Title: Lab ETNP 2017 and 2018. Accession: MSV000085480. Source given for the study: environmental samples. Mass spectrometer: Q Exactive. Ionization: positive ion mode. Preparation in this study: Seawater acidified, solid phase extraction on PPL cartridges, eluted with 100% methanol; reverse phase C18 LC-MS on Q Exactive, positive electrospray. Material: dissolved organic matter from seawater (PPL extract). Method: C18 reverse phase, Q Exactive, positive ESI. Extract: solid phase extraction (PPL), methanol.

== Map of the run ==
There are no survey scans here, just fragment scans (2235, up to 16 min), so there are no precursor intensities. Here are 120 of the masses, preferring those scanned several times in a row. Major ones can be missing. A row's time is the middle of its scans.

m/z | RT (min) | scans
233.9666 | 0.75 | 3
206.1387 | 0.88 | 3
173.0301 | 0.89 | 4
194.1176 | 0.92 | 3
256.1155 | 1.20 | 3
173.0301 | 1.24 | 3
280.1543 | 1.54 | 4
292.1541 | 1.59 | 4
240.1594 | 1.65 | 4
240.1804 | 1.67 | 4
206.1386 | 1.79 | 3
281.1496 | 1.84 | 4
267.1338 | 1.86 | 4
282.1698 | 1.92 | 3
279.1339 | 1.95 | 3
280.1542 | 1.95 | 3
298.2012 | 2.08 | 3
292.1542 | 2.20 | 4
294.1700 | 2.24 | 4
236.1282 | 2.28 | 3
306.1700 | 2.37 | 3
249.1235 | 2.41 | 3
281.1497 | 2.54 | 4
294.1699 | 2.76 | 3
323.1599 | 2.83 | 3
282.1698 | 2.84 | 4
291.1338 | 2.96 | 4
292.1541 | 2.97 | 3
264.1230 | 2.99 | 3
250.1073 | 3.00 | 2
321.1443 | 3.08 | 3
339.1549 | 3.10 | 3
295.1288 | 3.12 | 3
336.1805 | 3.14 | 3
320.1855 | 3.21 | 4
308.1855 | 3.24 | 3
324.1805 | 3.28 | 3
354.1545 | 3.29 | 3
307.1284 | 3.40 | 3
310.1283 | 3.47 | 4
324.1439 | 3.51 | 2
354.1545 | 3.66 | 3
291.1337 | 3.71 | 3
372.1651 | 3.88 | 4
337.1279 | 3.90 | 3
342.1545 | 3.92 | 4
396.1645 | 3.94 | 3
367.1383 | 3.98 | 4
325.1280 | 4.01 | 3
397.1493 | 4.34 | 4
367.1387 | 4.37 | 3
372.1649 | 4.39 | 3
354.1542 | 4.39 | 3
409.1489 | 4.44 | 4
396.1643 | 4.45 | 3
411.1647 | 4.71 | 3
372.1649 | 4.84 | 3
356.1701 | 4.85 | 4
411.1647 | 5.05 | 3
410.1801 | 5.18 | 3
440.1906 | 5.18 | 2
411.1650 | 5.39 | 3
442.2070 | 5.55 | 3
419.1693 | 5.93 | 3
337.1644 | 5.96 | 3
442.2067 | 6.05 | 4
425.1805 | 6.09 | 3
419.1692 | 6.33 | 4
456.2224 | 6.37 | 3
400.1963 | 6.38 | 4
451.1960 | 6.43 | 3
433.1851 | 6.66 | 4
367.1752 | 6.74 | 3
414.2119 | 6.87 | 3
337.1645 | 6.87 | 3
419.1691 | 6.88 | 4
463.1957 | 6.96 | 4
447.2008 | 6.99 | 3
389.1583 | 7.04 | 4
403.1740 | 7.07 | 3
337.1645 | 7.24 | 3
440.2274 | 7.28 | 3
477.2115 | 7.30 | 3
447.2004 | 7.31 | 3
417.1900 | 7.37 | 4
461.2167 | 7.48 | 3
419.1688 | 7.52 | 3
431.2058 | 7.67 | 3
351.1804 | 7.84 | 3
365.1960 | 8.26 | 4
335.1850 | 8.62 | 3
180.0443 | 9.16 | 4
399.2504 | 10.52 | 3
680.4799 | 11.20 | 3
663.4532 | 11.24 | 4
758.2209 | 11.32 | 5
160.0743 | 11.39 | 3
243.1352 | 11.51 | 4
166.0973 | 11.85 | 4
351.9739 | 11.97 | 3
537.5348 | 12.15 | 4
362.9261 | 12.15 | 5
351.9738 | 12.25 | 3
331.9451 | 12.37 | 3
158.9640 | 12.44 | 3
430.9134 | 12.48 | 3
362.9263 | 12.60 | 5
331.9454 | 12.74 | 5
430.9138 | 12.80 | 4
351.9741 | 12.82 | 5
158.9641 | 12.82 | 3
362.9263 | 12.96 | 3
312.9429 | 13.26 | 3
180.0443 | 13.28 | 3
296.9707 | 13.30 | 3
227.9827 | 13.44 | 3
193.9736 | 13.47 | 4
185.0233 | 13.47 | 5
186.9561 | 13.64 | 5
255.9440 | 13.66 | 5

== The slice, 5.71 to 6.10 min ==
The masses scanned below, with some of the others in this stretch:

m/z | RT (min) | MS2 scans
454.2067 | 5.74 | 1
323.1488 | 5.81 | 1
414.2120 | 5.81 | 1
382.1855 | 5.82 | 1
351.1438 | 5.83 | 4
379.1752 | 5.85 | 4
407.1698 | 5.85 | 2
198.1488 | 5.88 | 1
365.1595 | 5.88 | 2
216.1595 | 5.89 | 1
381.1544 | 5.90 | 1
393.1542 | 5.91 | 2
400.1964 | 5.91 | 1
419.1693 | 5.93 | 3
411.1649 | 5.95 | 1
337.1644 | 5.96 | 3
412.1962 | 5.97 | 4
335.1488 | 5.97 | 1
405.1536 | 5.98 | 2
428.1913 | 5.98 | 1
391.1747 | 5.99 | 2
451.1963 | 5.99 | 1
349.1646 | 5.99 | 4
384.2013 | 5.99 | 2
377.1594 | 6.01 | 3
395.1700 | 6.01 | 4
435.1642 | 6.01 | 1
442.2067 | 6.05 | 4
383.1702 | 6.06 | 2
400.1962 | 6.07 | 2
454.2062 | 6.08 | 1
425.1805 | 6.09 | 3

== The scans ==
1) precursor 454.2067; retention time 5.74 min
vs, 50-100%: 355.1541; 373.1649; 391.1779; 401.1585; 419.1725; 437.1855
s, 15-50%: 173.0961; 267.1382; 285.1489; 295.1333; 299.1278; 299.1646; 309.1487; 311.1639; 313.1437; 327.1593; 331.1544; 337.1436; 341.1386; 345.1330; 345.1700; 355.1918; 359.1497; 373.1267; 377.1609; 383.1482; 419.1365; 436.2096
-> Ion C22H32NO9+, likely [M+NH4]+ of C22H28O9; structure open. Confidence 0.94. Class: Prenol lipids.
Peak assignments: m/z 173.0961 C12H13O+ | m/z 285.1489 C18H21O3+ | m/z 295.1333 C19H19O3+ | m/z 299.1646 C19H23O3+ | m/z 309.1487 C20H21O3+ | m/z 311.1639 C20H23O3+ | m/z 313.1437 C19H21O4+ | m/z 327.1593 C20H23O4+ | m/z 331.1544 C19H23O5+ | m/z 337.1436 C21H21O4+ | m/z 341.1386 C20H21O5+ | m/z 345.1330 C19H21O6+ | m/z 345.1700 C20H25O5+ | m/z 355.1541 C21H23O5+ | m/z 359.1497 C20H23O6+ | m/z 373.1649 C21H25O6+ | m/z 383.1482 C22H23O6+ | m/z 401.1585 C22H25O7+ loss of 2 H2O + NH3

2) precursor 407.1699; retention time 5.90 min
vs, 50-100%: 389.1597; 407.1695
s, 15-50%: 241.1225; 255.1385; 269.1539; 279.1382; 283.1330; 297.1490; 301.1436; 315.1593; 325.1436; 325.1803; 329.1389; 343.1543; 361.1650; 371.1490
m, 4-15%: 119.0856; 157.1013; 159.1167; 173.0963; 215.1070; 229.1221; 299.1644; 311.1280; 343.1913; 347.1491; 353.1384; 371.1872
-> Ion formula C21H27O8+; adduct and structure open. Confidence 0.98.
Peak assignments: m/z 119.0856 C9H11+ | m/z 157.1013 C12H13+ | m/z 159.1167 C12H15+ | m/z 173.0963 C12H13O+ | m/z 215.1070 C14H15O2+ | m/z 229.1221 C15H17O2+ | m/z 241.1225 C16H17O2+ | m/z 255.1385 C17H19O2+ | m/z 269.1539 C18H21O2+ | m/z 279.1382 C19H19O2+ | m/z 283.1330 C18H19O3+ | m/z 297.1490 C19H21O3+ | m/z 299.1644 C19H23O3+ | m/z 301.1436 C18H21O4+ | m/z 311.1280 C19H19O4+ | m/z 315.1593 C19H23O4+ loss of C2H4O4 | m/z 325.1436 C20H21O4+ | m/z 329.1389 C19H21O5+ loss of C2H6O3 | m/z 343.1543 C20H23O5+ loss of CH2O2 + H2O | m/z 347.1491 C19H23O6+ loss of C2H4O2 | m/z 353.1384 C21H21O5+ loss of 3 H2O | m/z 361.1650 C20H25O6+ loss of CH2O2 | m/z 371.1490 C21H23O6+ loss of 2 H2O | m/z 389.1597 C21H25O7+ loss of H2O | m/z 407.1695 C21H27O8+ precursor

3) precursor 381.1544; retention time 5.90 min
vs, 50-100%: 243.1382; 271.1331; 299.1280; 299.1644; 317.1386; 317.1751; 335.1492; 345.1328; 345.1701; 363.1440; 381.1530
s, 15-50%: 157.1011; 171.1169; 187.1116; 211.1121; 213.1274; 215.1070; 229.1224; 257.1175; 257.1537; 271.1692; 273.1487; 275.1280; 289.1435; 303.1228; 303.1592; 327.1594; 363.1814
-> Ion formula C19H25O8+; adduct and structure open. Confidence 1.00.
Peak assignments: m/z 157.1011 C12H13+ | m/z 171.1169 C13H15+ | m/z 187.1116 C13H15O+ | m/z 211.1121 C15H15O+ | m/z 213.1274 C15H17O+ | m/z 215.1070 C14H15O2+ | m/z 229.1224 C15H17O2+ | m/z 243.1382 C16H19O2+ | m/z 257.1175 C16H17O3+ | m/z 257.1537 C17H21O2+ | m/z 271.1331 C17H19O3+ | m/z 273.1487 C17H21O3+ | m/z 275.1280 C16H19O4+ | m/z 289.1435 C17H21O4+ loss of C2H4O4 | m/z 299.1280 C18H19O4+ | m/z 303.1228 C17H19O5+ loss of C2H6O3 | m/z 303.1592 C18H23O4+ loss of CH2O4 | m/z 317.1386 C18H21O5+ loss of CH2O2 + H2O | m/z 335.1492 C18H23O6+ loss of CH2O2 | m/z 345.1328 C19H21O6+ loss of 2 H2O | m/z 363.1440 C19H23O7+ loss of H2O | m/z 381.1530 C19H25O8+ precursor

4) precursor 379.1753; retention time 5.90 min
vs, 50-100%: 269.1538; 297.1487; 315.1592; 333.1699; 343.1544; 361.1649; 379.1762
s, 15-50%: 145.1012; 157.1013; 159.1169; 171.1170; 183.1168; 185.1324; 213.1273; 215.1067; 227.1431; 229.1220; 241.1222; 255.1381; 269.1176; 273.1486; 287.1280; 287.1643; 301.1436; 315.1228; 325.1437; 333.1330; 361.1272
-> Ion formula C20H27O7+; adduct and structure open. Confidence 1.00.
Peak assignments: m/z 145.1012 C11H13+ | m/z 157.1013 C12H13+ | m/z 159.1169 C12H15+ | m/z 171.1170 C13H15+ | m/z 183.1168 C14H15+ | m/z 185.1324 C14H17+ | m/z 213.1273 C15H17O+ | m/z 215.1067 C14H15O2+ | m/z 227.1431 C16H19O+ | m/z 229.1220 C15H17O2+ | m/z 241.1222 C16H17O2+ | m/z 255.1381 C17H19O2+ | m/z 269.1176 C17H17O3+ | m/z 269.1538 C18H21O2+ | m/z 273.1486 C17H21O3+ | m/z 287.1280 C17H19O4+ loss of C3H8O3 | m/z 287.1643 C18H23O3+ loss of C2H4O4 | m/z 297.1487 C19H21O3+ | m/z 301.1436 C18H21O4+ loss of C2H6O3 | m/z 315.1228 C18H19O5+ | m/z 315.1592 C19H23O4+ loss of CH2O2 + H2O | m/z 325.1437 C20H21O4+ loss of 3 H2O | m/z 333.1330 C18H21O6+ loss of C2H6O | m/z 333.1699 C19H25O5+ loss of CH2O2 | m/z 343.1544 C20H23O5+ loss of 2 H2O | m/z 361.1649 C20H25O6+ loss of H2O | m/z 379.1762 C20H27O7+ precursor

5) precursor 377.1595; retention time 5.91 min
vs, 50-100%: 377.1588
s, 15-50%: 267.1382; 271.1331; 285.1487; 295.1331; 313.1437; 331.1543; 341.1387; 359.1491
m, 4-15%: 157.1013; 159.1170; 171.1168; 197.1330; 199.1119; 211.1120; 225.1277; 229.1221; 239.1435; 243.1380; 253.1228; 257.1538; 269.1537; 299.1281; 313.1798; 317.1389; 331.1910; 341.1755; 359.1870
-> Ion formula C20H25O7+; adduct and structure open. Confidence 1.00.
Peak assignments: m/z 157.1013 C12H13+ | m/z 159.1170 C12H15+ | m/z 171.1168 C13H15+ | m/z 197.1330 C15H17+ | m/z 199.1119 C14H15O+ | m/z 211.1120 C15H15O+ | m/z 225.1277 C16H17O+ | m/z 229.1221 C15H17O2+ | m/z 239.1435 C17H19O+ | m/z 243.1380 C16H19O2+ | m/z 253.1228 C17H17O2+ | m/z 257.1538 C17H21O2+ | m/z 267.1382 C18H19O2+ | m/z 269.1537 C18H21O2+ | m/z 271.1331 C17H19O3+ | m/z 285.1487 C18H21O3+ loss of C2H4O4 | m/z 295.1331 C19H19O3+ | m/z 299.1281 C18H19O4+ loss of C2H6O3 | m/z 313.1437 C19H21O4+ loss of CH2O2 + H2O | m/z 317.1389 C18H21O5+ loss of C2H4O2 | m/z 331.1543 C19H23O5+ loss of CH2O2 | m/z 341.1387 C20H21O5+ loss of 2 H2O | m/z 359.1491 C20H23O6+ loss of H2O | m/z 377.1588 C20H25O7+ precursor

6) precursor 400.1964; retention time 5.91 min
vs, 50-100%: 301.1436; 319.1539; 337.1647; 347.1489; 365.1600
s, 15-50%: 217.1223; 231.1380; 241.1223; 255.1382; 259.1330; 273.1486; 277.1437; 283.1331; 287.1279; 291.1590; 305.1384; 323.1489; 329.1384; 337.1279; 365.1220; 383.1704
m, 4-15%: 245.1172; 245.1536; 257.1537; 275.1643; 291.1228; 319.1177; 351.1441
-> Ion C19H30NO8+, likely [M+NH4]+ of C19H26O8; structure open. Confidence 0.97.
Peak assignments: m/z 217.1223 C14H17O2+ | m/z 231.1380 C15H19O2+ | m/z 241.1223 C16H17O2+ | m/z 245.1536 C16H21O2+ | m/z 255.1382 C17H19O2+ | m/z 257.1537 C17H21O2+ | m/z 259.1330 C16H19O3+ | m/z 273.1486 C17H21O3+ | m/z 275.1643 C17H23O3+ | m/z 277.1437 C16H21O4+ | m/z 283.1331 C18H19O3+ | m/z 287.1279 C17H19O4+ | m/z 291.1228 C16H19O5+ | m/z 291.1590 C17H23O4+ | m/z 301.1436 C18H21O4+ | m/z 305.1384 C17H21O5+ | m/z 319.1177 C17H19O6+ | m/z 319.1539 C18H23O5+ | m/z 323.1489 C17H23O6+ loss of C2H7NO2 | m/z 329.1384 C19H21O5+ | m/z 337.1279 C17H21O7+ | m/z 337.1647 C18H25O6+ loss of CH5NO2 | m/z 347.1489 C19H23O6+ loss of 2 H2O + NH3 | m/z 351.1441 C18H23O7+ | m/z 365.1600 C19H25O7+ loss of H2O + NH3 | m/z 383.1704 C19H27O8+ loss of NH3

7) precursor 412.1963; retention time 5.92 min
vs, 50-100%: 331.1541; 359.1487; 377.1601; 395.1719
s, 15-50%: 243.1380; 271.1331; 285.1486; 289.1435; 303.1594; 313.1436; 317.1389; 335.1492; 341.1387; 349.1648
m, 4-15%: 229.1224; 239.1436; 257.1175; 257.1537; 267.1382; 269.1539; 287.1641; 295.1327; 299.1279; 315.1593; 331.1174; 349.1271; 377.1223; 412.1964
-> Ion C20H30NO8+, likely [M+NH4]+ of C20H26O8; structure open. Confidence 0.99.
Peak assignments: m/z 229.1224 C15H17O2+ | m/z 239.1436 C17H19O+ | m/z 243.1380 C16H19O2+ | m/z 257.1537 C17H21O2+ | m/z 267.1382 C18H19O2+ | m/z 269.1539 C18H21O2+ | m/z 271.1331 C17H19O3+ | m/z 285.1486 C18H21O3+ | m/z 287.1641 C18H23O3+ | m/z 289.1435 C17H21O4+ | m/z 295.1327 C19H19O3+ | m/z 299.1279 C18H19O4+ | m/z 303.1594 C18H23O4+ | m/z 313.1436 C19H21O4+ | m/z 315.1593 C19H23O4+ | m/z 317.1389 C18H21O5+ | m/z 331.1174 C18H19O6+ | m/z 331.1541 C19H23O5+ | m/z 335.1492 C18H23O6+ loss of C2H7NO2 | m/z 341.1387 C20H21O5+ | m/z 349.1648 C19H25O6+ loss of CH5NO2 | m/z 359.1487 C20H23O6+ loss of 2 H2O + NH3 | m/z 377.1601 C20H25O7+ loss of H2O + NH3 | m/z 412.1964 C20H30NO8+ precursor

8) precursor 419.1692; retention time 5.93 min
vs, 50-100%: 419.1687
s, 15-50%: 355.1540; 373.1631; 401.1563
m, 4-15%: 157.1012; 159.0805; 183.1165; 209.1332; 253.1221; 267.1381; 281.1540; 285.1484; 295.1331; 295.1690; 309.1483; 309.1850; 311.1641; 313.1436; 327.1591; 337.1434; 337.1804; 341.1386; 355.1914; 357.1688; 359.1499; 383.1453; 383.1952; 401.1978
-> Best ion formula, uncertain: C22H27O8+. Confidence 0.73.
Peak assignments: m/z 157.1012 C12H13+ | m/z 159.0805 C11H11O+ | m/z 183.1165 C14H15+ | m/z 209.1332 C16H17+ | m/z 253.1221 C17H17O2+ | m/z 267.1381 C18H19O2+ | m/z 281.1540 C19H21O2+ | m/z 285.1484 C18H21O3+ | m/z 295.1331 C19H19O3+ | m/z 295.1690 C20H23O2+ | m/z 309.1483 C20H21O3+ | m/z 311.1641 C20H23O3+ | m/z 313.1436 C19H21O4+ | m/z 327.1591 C20H23O4+ loss of C2H4O4 | m/z 337.1434 C21H21O4+ | m/z 341.1386 C20H21O5+ loss of C2H6O3 | m/z 355.1540 C21H23O5+ loss of CH2O2 + H2O | m/z 357.1688 C21H25O5+ loss of CH2O3 | m/z 359.1499 C20H23O6+ loss of C2H4O2 | m/z 419.1687 C22H27O8+ precursor

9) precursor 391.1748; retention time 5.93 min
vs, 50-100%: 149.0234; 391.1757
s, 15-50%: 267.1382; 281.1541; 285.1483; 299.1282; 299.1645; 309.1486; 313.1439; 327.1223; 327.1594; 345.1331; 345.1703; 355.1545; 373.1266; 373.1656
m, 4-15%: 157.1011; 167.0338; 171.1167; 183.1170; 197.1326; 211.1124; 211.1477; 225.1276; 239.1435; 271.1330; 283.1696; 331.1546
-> Ion formula C21H27O7+; adduct and structure open. Confidence 1.00.
Peak assignments: m/z 149.0234 C8H5O3+ | m/z 157.1011 C12H13+ | m/z 167.0338 C8H7O4+ | m/z 171.1167 C13H15+ | m/z 183.1170 C14H15+ | m/z 197.1326 C15H17+ | m/z 211.1124 C15H15O+ | m/z 211.1477 C16H19+ | m/z 225.1276 C16H17O+ | m/z 239.1435 C17H19O+ | m/z 267.1382 C18H19O2+ | m/z 271.1330 C17H19O3+ | m/z 281.1541 C19H21O2+ | m/z 283.1696 C19H23O2+ | m/z 285.1483 C18H21O3+ | m/z 299.1282 C18H19O4+ loss of C3H8O3 | m/z 299.1645 C19H23O3+ loss of C2H4O4 | m/z 309.1486 C20H21O3+ | m/z 313.1439 C19H21O4+ loss of C2H6O3 | m/z 327.1223 C19H19O5+ | m/z 327.1594 C20H23O4+ loss of CH2O2 + H2O | m/z 331.1546 C19H23O5+ loss of C2H4O2 | m/z 345.1331 C19H21O6+ loss of C2H6O | m/z 345.1703 C20H25O5+ loss of CH2O2 | m/z 355.1545 C21H23O5+ loss of 2 H2O | m/z 373.1656 C21H25O6+ loss of H2O | m/z 391.1757 C21H27O7+ precursor

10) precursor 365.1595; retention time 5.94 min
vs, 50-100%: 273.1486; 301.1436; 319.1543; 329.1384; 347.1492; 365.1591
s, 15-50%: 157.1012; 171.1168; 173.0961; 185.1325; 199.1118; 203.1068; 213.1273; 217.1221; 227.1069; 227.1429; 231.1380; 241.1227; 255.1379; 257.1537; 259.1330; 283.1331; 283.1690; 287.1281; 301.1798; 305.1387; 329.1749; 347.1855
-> Ion formula C19H25O7+; adduct and structure open. Confidence 1.00.
Peak assignments: m/z 157.1012 C12H13+ | m/z 171.1168 C13H15+ | m/z 173.0961 C12H13O+ | m/z 185.1325 C14H17+ | m/z 199.1118 C14H15O+ | m/z 203.1068 C13H15O2+ | m/z 213.1273 C15H17O+ | m/z 217.1221 C14H17O2+ | m/z 227.1069 C15H15O2+ | m/z 227.1429 C16H19O+ | m/z 231.1380 C15H19O2+ | m/z 241.1227 C16H17O2+ | m/z 255.1379 C17H19O2+ | m/z 257.1537 C17H21O2+ | m/z 259.1330 C16H19O3+ | m/z 273.1486 C17H21O3+ loss of C2H4O4 | m/z 283.1331 C18H19O3+ | m/z 287.1281 C17H19O4+ loss of C2H6O3 | m/z 301.1436 C18H21O4+ loss of CH2O2 + H2O | m/z 305.1387 C17H21O5+ loss of C2H4O2 | m/z 319.1543 C18H23O5+ loss of CH2O2 | m/z 329.1384 C19H21O5+ loss of 2 H2O | m/z 347.1492 C19H23O6+ loss of H2O | m/z 365.1591 C19H25O7+ precursor

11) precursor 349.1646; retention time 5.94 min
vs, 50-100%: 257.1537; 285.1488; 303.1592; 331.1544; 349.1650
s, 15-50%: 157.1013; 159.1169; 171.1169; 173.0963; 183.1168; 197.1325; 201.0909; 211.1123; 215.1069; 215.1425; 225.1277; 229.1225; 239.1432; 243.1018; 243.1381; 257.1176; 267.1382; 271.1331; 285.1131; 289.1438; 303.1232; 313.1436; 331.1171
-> Ion formula C19H25O6+; adduct and structure open. Confidence 1.00.
Peak assignments: m/z 157.1013 C12H13+ | m/z 159.1169 C12H15+ | m/z 171.1169 C13H15+ | m/z 173.0963 C12H13O+ | m/z 183.1168 C14H15+ | m/z 197.1325 C15H17+ | m/z 201.0909 C13H13O2+ | m/z 211.1123 C15H15O+ | m/z 215.1069 C14H15O2+ | m/z 215.1425 C15H19O+ | m/z 225.1277 C16H17O+ | m/z 229.1225 C15H17O2+ | m/z 239.1432 C17H19O+ | m/z 243.1018 C15H15O3+ | m/z 243.1381 C16H19O2+ | m/z 257.1176 C16H17O3+ loss of C3H8O3 | m/z 257.1537 C17H21O2+ loss of C2H4O4 | m/z 267.1382 C18H19O2+ | m/z 271.1331 C17H19O3+ loss of C2H6O3 | m/z 285.1131 C17H17O4+ | m/z 285.1488 C18H21O3+ loss of CH2O2 + H2O | m/z 289.1438 C17H21O4+ loss of C2H4O2 | m/z 303.1232 C17H19O5+ loss of C2H6O | m/z 303.1592 C18H23O4+ loss of CH2O2 | m/z 313.1436 C19H21O4+ loss of 2 H2O | m/z 331.1544 C19H23O5+ loss of H2O | m/z 349.1650 C19H25O6+ precursor

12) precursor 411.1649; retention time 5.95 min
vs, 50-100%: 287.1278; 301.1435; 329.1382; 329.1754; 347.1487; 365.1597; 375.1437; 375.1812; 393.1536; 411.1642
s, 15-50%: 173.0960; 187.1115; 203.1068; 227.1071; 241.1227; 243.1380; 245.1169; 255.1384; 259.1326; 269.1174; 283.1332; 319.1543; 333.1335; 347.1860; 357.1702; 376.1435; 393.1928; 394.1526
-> Ion formula C20H27O9+; adduct and structure open. Confidence 0.97.
Peak assignments: m/z 173.0960 C12H13O+ | m/z 187.1115 C13H15O+ | m/z 203.1068 C13H15O2+ | m/z 227.1071 C15H15O2+ | m/z 241.1227 C16H17O2+ | m/z 243.1380 C16H19O2+ | m/z 245.1169 C15H17O3+ | m/z 255.1384 C17H19O2+ | m/z 259.1326 C16H19O3+ | m/z 269.1174 C17H17O3+ | m/z 283.1332 C18H19O3+ | m/z 287.1278 C17H19O4+ | m/z 301.1435 C18H21O4+ | m/z 319.1543 C18H23O5+ loss of C2H4O4 | m/z 329.1382 C19H21O5+ | m/z 333.1335 C18H21O6+ loss of C2H6O3 | m/z 347.1487 C19H23O6+ loss of CH2O2 + H2O | m/z 365.1597 C19H25O7+ loss of CH2O2 | m/z 375.1437 C20H23O7+ loss of 2 H2O | m/z 393.1536 C20H25O8+ loss of H2O | m/z 411.1642 C20H27O9+ precursor

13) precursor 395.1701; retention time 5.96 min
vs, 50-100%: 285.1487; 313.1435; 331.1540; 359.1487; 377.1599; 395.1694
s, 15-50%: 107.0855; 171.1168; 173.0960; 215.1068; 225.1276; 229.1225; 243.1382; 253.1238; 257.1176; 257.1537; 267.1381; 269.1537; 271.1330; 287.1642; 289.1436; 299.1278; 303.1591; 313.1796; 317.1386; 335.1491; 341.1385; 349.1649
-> Ion formula C20H27O8+; adduct and structure open. Confidence 1.00.
Peak assignments: m/z 107.0855 C8H11+ | m/z 171.1168 C13H15+ | m/z 173.0960 C12H13O+ | m/z 215.1068 C14H15O2+ | m/z 225.1276 C16H17O+ | m/z 229.1225 C15H17O2+ | m/z 243.1382 C16H19O2+ | m/z 257.1176 C16H17O3+ | m/z 257.1537 C17H21O2+ | m/z 267.1381 C18H19O2+ | m/z 269.1537 C18H21O2+ | m/z 271.1330 C17H19O3+ | m/z 285.1487 C18H21O3+ | m/z 287.1642 C18H23O3+ | m/z 289.1436 C17H21O4+ | m/z 299.1278 C18H19O4+ | m/z 303.1591 C18H23O4+ loss of C2H4O4 | m/z 313.1435 C19H21O4+ | m/z 317.1386 C18H21O5+ loss of C2H6O3 | m/z 331.1540 C19H23O5+ loss of CH2O2 + H2O | m/z 335.1491 C18H23O6+ loss of C2H4O2 | m/z 341.1385 C20H21O5+ loss of 3 H2O | m/z 349.1649 C19H25O6+ loss of CH2O2 | m/z 359.1487 C20H23O6+ loss of 2 H2O | m/z 377.1599 C20H25O7+ loss of H2O | m/z 395.1694 C20H27O8+ precursor

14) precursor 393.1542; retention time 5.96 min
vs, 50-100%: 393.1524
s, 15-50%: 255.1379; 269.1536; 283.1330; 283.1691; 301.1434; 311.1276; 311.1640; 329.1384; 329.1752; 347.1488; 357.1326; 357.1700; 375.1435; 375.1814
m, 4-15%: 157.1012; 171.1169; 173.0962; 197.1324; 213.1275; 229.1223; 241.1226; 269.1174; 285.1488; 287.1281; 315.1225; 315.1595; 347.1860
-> Ion formula C20H25O8+; adduct and structure open. Confidence 1.00.
Peak assignments: m/z 157.1012 C12H13+ | m/z 171.1169 C13H15+ | m/z 173.0962 C12H13O+ | m/z 197.1324 C15H17+ | m/z 213.1275 C15H17O+ | m/z 229.1223 C15H17O2+ | m/z 241.1226 C16H17O2+ | m/z 255.1379 C17H19O2+ | m/z 269.1174 C17H17O3+ | m/z 269.1536 C18H21O2+ | m/z 283.1330 C18H19O3+ | m/z 285.1488 C18H21O3+ | m/z 287.1281 C17H19O4+ | m/z 301.1434 C18H21O4+ loss of C2H4O4 | m/z 311.1276 C19H19O4+ | m/z 315.1225 C18H19O5+ loss of C2H6O3 | m/z 315.1595 C19H23O4+ loss of CH2O4 | m/z 329.1384 C19H21O5+ loss of CH2O2 + H2O | m/z 347.1488 C19H23O6+ loss of CH2O2 | m/z 357.1326 C20H21O6+ loss of 2 H2O | m/z 375.1435 C20H23O7+ loss of H2O | m/z 393.1524 C20H25O8+ precursor

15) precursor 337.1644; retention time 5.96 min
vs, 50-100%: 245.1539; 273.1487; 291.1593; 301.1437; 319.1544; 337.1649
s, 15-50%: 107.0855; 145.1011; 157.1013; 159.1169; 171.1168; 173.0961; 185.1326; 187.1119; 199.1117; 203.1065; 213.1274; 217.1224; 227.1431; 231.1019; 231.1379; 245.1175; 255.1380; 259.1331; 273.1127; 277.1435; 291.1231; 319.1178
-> Ion formula C18H25O6+; adduct and structure open. Confidence 1.00.
Peak assignments: m/z 107.0855 C8H11+ | m/z 145.1011 C11H13+ | m/z 157.1013 C12H13+ | m/z 159.1169 C12H15+ | m/z 171.1168 C13H15+ | m/z 173.0961 C12H13O+ | m/z 185.1326 C14H17+ | m/z 187.1119 C13H15O+ | m/z 199.1117 C14H15O+ | m/z 203.1065 C13H15O2+ | m/z 213.1274 C15H17O+ | m/z 217.1224 C14H17O2+ | m/z 227.1431 C16H19O+ | m/z 231.1019 C14H15O3+ | m/z 231.1379 C15H19O2+ | m/z 245.1175 C15H17O3+ loss of C3H8O3 | m/z 245.1539 C16H21O2+ loss of C2H4O4 | m/z 255.1380 C17H19O2+ | m/z 259.1331 C16H19O3+ loss of C2H6O3 | m/z 273.1127 C16H17O4+ | m/z 273.1487 C17H21O3+ loss of CH2O2 + H2O | m/z 277.1435 C16H21O4+ loss of C2H4O2 | m/z 291.1231 C16H19O5+ loss of C2H6O | m/z 291.1593 C17H23O4+ loss of CH2O2 | m/z 301.1437 C18H21O4+ loss of 2 H2O | m/z 319.1544 C18H23O5+ loss of H2O | m/z 337.1649 C18H25O6+ precursor

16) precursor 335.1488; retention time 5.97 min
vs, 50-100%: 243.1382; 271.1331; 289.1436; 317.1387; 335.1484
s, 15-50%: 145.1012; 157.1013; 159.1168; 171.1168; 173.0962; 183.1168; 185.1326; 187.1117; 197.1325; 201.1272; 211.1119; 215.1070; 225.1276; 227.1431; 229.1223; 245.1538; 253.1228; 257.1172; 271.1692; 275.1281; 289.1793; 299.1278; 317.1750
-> Ion formula C18H23O6+; adduct and structure open. Confidence 1.00.
Peak assignments: m/z 145.1012 C11H13+ | m/z 157.1013 C12H13+ | m/z 159.1168 C12H15+ | m/z 171.1168 C13H15+ | m/z 173.0962 C12H13O+ | m/z 183.1168 C14H15+ | m/z 185.1326 C14H17+ | m/z 187.1117 C13H15O+ | m/z 197.1325 C15H17+ | m/z 201.1272 C14H17O+ | m/z 211.1119 C15H15O+ | m/z 215.1070 C14H15O2+ | m/z 225.1276 C16H17O+ | m/z 227.1431 C16H19O+ | m/z 229.1223 C15H17O2+ | m/z 243.1382 C16H19O2+ loss of C2H4O4 | m/z 245.1538 C16H21O2+ loss of C2H2O4 | m/z 253.1228 C17H17O2+ | m/z 257.1172 C16H17O3+ loss of C2H6O3 | m/z 271.1331 C17H19O3+ loss of CH2O2 + H2O | m/z 275.1281 C16H19O4+ loss of C2H4O2 | m/z 289.1436 C17H21O4+ loss of CH2O2 | m/z 299.1278 C18H19O4+ loss of 2 H2O | m/z 317.1387 C18H21O5+ loss of H2O | m/z 335.1484 C18H23O6+ precursor

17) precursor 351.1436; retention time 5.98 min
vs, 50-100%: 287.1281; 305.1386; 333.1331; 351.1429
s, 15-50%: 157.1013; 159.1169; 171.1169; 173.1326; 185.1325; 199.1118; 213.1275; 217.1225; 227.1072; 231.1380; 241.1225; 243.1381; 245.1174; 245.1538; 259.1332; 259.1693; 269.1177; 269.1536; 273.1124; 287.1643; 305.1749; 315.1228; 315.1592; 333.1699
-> Ion formula C18H23O7+; adduct and structure open. Confidence 1.00.
Peak assignments: m/z 157.1013 C12H13+ | m/z 159.1169 C12H15+ | m/z 171.1169 C13H15+ | m/z 173.1326 C13H17+ | m/z 185.1325 C14H17+ | m/z 199.1118 C14H15O+ | m/z 213.1275 C15H17O+ | m/z 217.1225 C14H17O2+ | m/z 227.1072 C15H15O2+ | m/z 231.1380 C15H19O2+ | m/z 241.1225 C16H17O2+ | m/z 243.1381 C16H19O2+ | m/z 245.1174 C15H17O3+ | m/z 245.1538 C16H21O2+ | m/z 259.1332 C16H19O3+ loss of C2H4O4 | m/z 269.1177 C17H17O3+ | m/z 273.1124 C16H17O4+ loss of C2H6O3 | m/z 287.1281 C17H19O4+ loss of CH2O2 + H2O | m/z 305.1386 C17H21O5+ loss of CH2O2 | m/z 315.1228 C18H19O5+ loss of 2 H2O | m/z 333.1331 C18H21O6+ loss of H2O | m/z 351.1429 C18H23O7+ precursor

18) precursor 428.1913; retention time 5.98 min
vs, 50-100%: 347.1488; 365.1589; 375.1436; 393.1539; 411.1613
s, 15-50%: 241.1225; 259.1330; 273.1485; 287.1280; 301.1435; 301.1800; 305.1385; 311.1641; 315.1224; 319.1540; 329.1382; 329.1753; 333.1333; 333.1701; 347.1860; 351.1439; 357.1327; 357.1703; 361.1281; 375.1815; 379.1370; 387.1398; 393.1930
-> Ion C20H30NO9+, likely [M+NH4]+ of C20H26O9; structure open. Confidence 0.96.
Peak assignments: m/z 259.1330 C16H19O3+ | m/z 273.1485 C17H21O3+ | m/z 287.1280 C17H19O4+ | m/z 301.1435 C18H21O4+ | m/z 301.1800 C19H25O3+ | m/z 305.1385 C17H21O5+ | m/z 315.1224 C18H19O5+ | m/z 319.1540 C18H23O5+ | m/z 329.1382 C19H21O5+ | m/z 333.1333 C18H21O6+ | m/z 333.1701 C19H25O5+ loss of CH5NO4 | m/z 347.1488 C19H23O6+ | m/z 351.1439 C18H23O7+ loss of C2H7NO2 | m/z 357.1327 C20H21O6+ | m/z 361.1281 C19H21O7+ | m/z 365.1589 C19H25O7+ loss of CH5NO2 | m/z 375.1436 C20H23O7+ loss of 2 H2O + NH3 | m/z 393.1539 C20H25O8+ loss of H2O + NH3

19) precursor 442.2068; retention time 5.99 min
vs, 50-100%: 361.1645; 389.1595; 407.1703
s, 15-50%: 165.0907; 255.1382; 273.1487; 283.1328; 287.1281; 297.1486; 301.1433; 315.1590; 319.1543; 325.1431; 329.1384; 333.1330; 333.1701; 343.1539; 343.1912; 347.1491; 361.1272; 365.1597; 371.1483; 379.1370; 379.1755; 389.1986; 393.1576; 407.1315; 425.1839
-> Ion C21H32NO9+, likely [M+NH4]+ of C21H28O9; structure open. Confidence 0.97.
Peak assignments: m/z 165.0907 C10H13O2+ | m/z 273.1487 C17H21O3+ | m/z 283.1328 C18H19O3+ | m/z 297.1486 C19H21O3+ | m/z 301.1433 C18H21O4+ | m/z 315.1590 C19H23O4+ | m/z 319.1543 C18H23O5+ | m/z 325.1431 C20H21O4+ | m/z 329.1384 C19H21O5+ | m/z 333.1330 C18H21O6+ | m/z 333.1701 C19H25O5+ | m/z 343.1539 C20H23O5+ | m/z 347.1491 C19H23O6+ | m/z 361.1272 C19H21O7+ | m/z 361.1645 C20H25O6+ | m/z 365.1597 C19H25O7+ loss of C2H7NO2 | m/z 371.1483 C21H23O6+ | m/z 379.1755 C20H27O7+ loss of CH5NO2 | m/z 389.1595 C21H25O7+ loss of 2 H2O + NH3 | m/z 407.1703 C21H27O8+ loss of H2O + NH3

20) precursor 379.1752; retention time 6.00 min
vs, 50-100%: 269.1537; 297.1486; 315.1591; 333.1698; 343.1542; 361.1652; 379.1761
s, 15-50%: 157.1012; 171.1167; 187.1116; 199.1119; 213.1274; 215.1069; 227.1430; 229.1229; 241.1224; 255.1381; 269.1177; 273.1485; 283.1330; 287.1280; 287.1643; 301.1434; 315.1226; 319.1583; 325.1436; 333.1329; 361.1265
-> Ion formula C20H27O7+; adduct and structure open. Confidence 1.00.
Peak assignments: m/z 157.1012 C12H13+ | m/z 171.1167 C13H15+ | m/z 187.1116 C13H15O+ | m/z 199.1119 C14H15O+ | m/z 213.1274 C15H17O+ | m/z 215.1069 C14H15O2+ | m/z 227.1430 C16H19O+ | m/z 229.1229 C15H17O2+ | m/z 241.1224 C16H17O2+ | m/z 255.1381 C17H19O2+ | m/z 269.1177 C17H17O3+ | m/z 269.1537 C18H21O2+ | m/z 273.1485 C17H21O3+ | m/z 283.1330 C18H19O3+ | m/z 287.1280 C17H19O4+ loss of C3H8O3 | m/z 287.1643 C18H23O3+ loss of C2H4O4 | m/z 297.1486 C19H21O3+ | m/z 301.1434 C18H21O4+ loss of C2H6O3 | m/z 315.1226 C18H19O5+ | m/z 315.1591 C19H23O4+ loss of CH2O2 + H2O | m/z 325.1436 C20H21O4+ loss of 3 H2O | m/z 333.1329 C18H21O6+ loss of C2H6O | m/z 333.1698 C19H25O5+ loss of CH2O2 | m/z 343.1542 C20H23O5+ loss of 2 H2O | m/z 361.1652 C20H25O6+ loss of H2O | m/z 379.1761 C20H27O7+ precursor

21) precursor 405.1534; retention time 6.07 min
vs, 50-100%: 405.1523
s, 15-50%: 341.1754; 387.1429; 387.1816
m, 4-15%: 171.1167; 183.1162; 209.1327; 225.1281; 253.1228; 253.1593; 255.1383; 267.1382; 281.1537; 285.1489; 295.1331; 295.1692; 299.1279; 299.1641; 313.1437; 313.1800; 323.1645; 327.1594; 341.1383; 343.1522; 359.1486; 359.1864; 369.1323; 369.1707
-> Likely calcium adduct ion: CaC15H29N2O8+. Confidence 0.69.

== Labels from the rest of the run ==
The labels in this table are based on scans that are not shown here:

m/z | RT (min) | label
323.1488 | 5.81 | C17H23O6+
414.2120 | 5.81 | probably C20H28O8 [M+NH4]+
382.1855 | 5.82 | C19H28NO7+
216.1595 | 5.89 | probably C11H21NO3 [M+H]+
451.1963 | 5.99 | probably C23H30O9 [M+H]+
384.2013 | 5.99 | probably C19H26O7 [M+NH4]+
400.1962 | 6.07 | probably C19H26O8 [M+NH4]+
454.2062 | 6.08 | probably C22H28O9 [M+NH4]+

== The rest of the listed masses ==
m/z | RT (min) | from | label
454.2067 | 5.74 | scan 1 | probably C22H28O9 [M+NH4]+
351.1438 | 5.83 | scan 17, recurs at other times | C18H23O7+ (perhaps background, or a peak's tail)
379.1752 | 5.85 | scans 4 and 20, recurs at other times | C20H27O7+ (perhaps background, or a peak's tail)
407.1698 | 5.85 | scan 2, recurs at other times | C21H27O8+ (perhaps background, or a peak's tail)
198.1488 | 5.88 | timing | probably [M+H-H2O]+ of the molecule that gives 216.1595 (C11H21NO3)
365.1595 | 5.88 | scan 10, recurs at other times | C19H25O7+ (perhaps background, or a peak's tail)
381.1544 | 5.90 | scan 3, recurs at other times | C19H25O8+ (perhaps background, or a peak's tail)
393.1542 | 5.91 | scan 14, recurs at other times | C20H25O8+ (perhaps background, or a peak's tail)
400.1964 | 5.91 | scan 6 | probably C19H26O8 [M+NH4]+
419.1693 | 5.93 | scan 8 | tentatively C22H27O8+
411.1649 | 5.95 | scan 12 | C20H27O9+
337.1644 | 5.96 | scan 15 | C18H25O6+
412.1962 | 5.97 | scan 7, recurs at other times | probably C20H26O8 [M+NH4]+ (perhaps background, or a peak's tail)
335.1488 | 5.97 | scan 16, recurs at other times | C18H23O6+ (perhaps background, or a peak's tail)
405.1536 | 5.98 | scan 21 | probably a calcium adduct ion
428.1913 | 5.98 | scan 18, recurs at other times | probably C20H26O9 [M+NH4]+ (perhaps background, or a peak's tail)
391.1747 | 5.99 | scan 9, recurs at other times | C21H27O7+ (perhaps background, or a peak's tail)
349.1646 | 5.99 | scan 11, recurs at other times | C19H25O6+ (perhaps background, or a peak's tail)
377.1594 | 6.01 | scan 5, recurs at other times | C20H25O7+ (perhaps background, or a peak's tail)
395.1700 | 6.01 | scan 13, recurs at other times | C20H27O8+ (perhaps background, or a peak's tail)
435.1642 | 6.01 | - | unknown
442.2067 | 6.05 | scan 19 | probably C21H28O9 [M+NH4]+
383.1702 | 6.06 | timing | probably [M+H]+ of the molecule that gives 400.1962 (C19H26O8)
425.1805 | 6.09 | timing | probably [M+H]+ of the molecule that gives 442.2067 (C21H28O9)

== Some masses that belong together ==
- At 5.89 min, 2 masses probably come from one molecule, C11H21NO3: 216.1595 [M+H]+ and 198.1488 [M+H-H2O]+.
- At 6.05 min, 2 masses probably come from one molecule, C21H28O9: 442.2067 [M+NH4]+ and 425.1805 [M+H]+.
- At 6.07 min, 2 masses probably come from one molecule, C19H26O8: 400.1962 [M+NH4]+ and 383.1702 [M+H]+.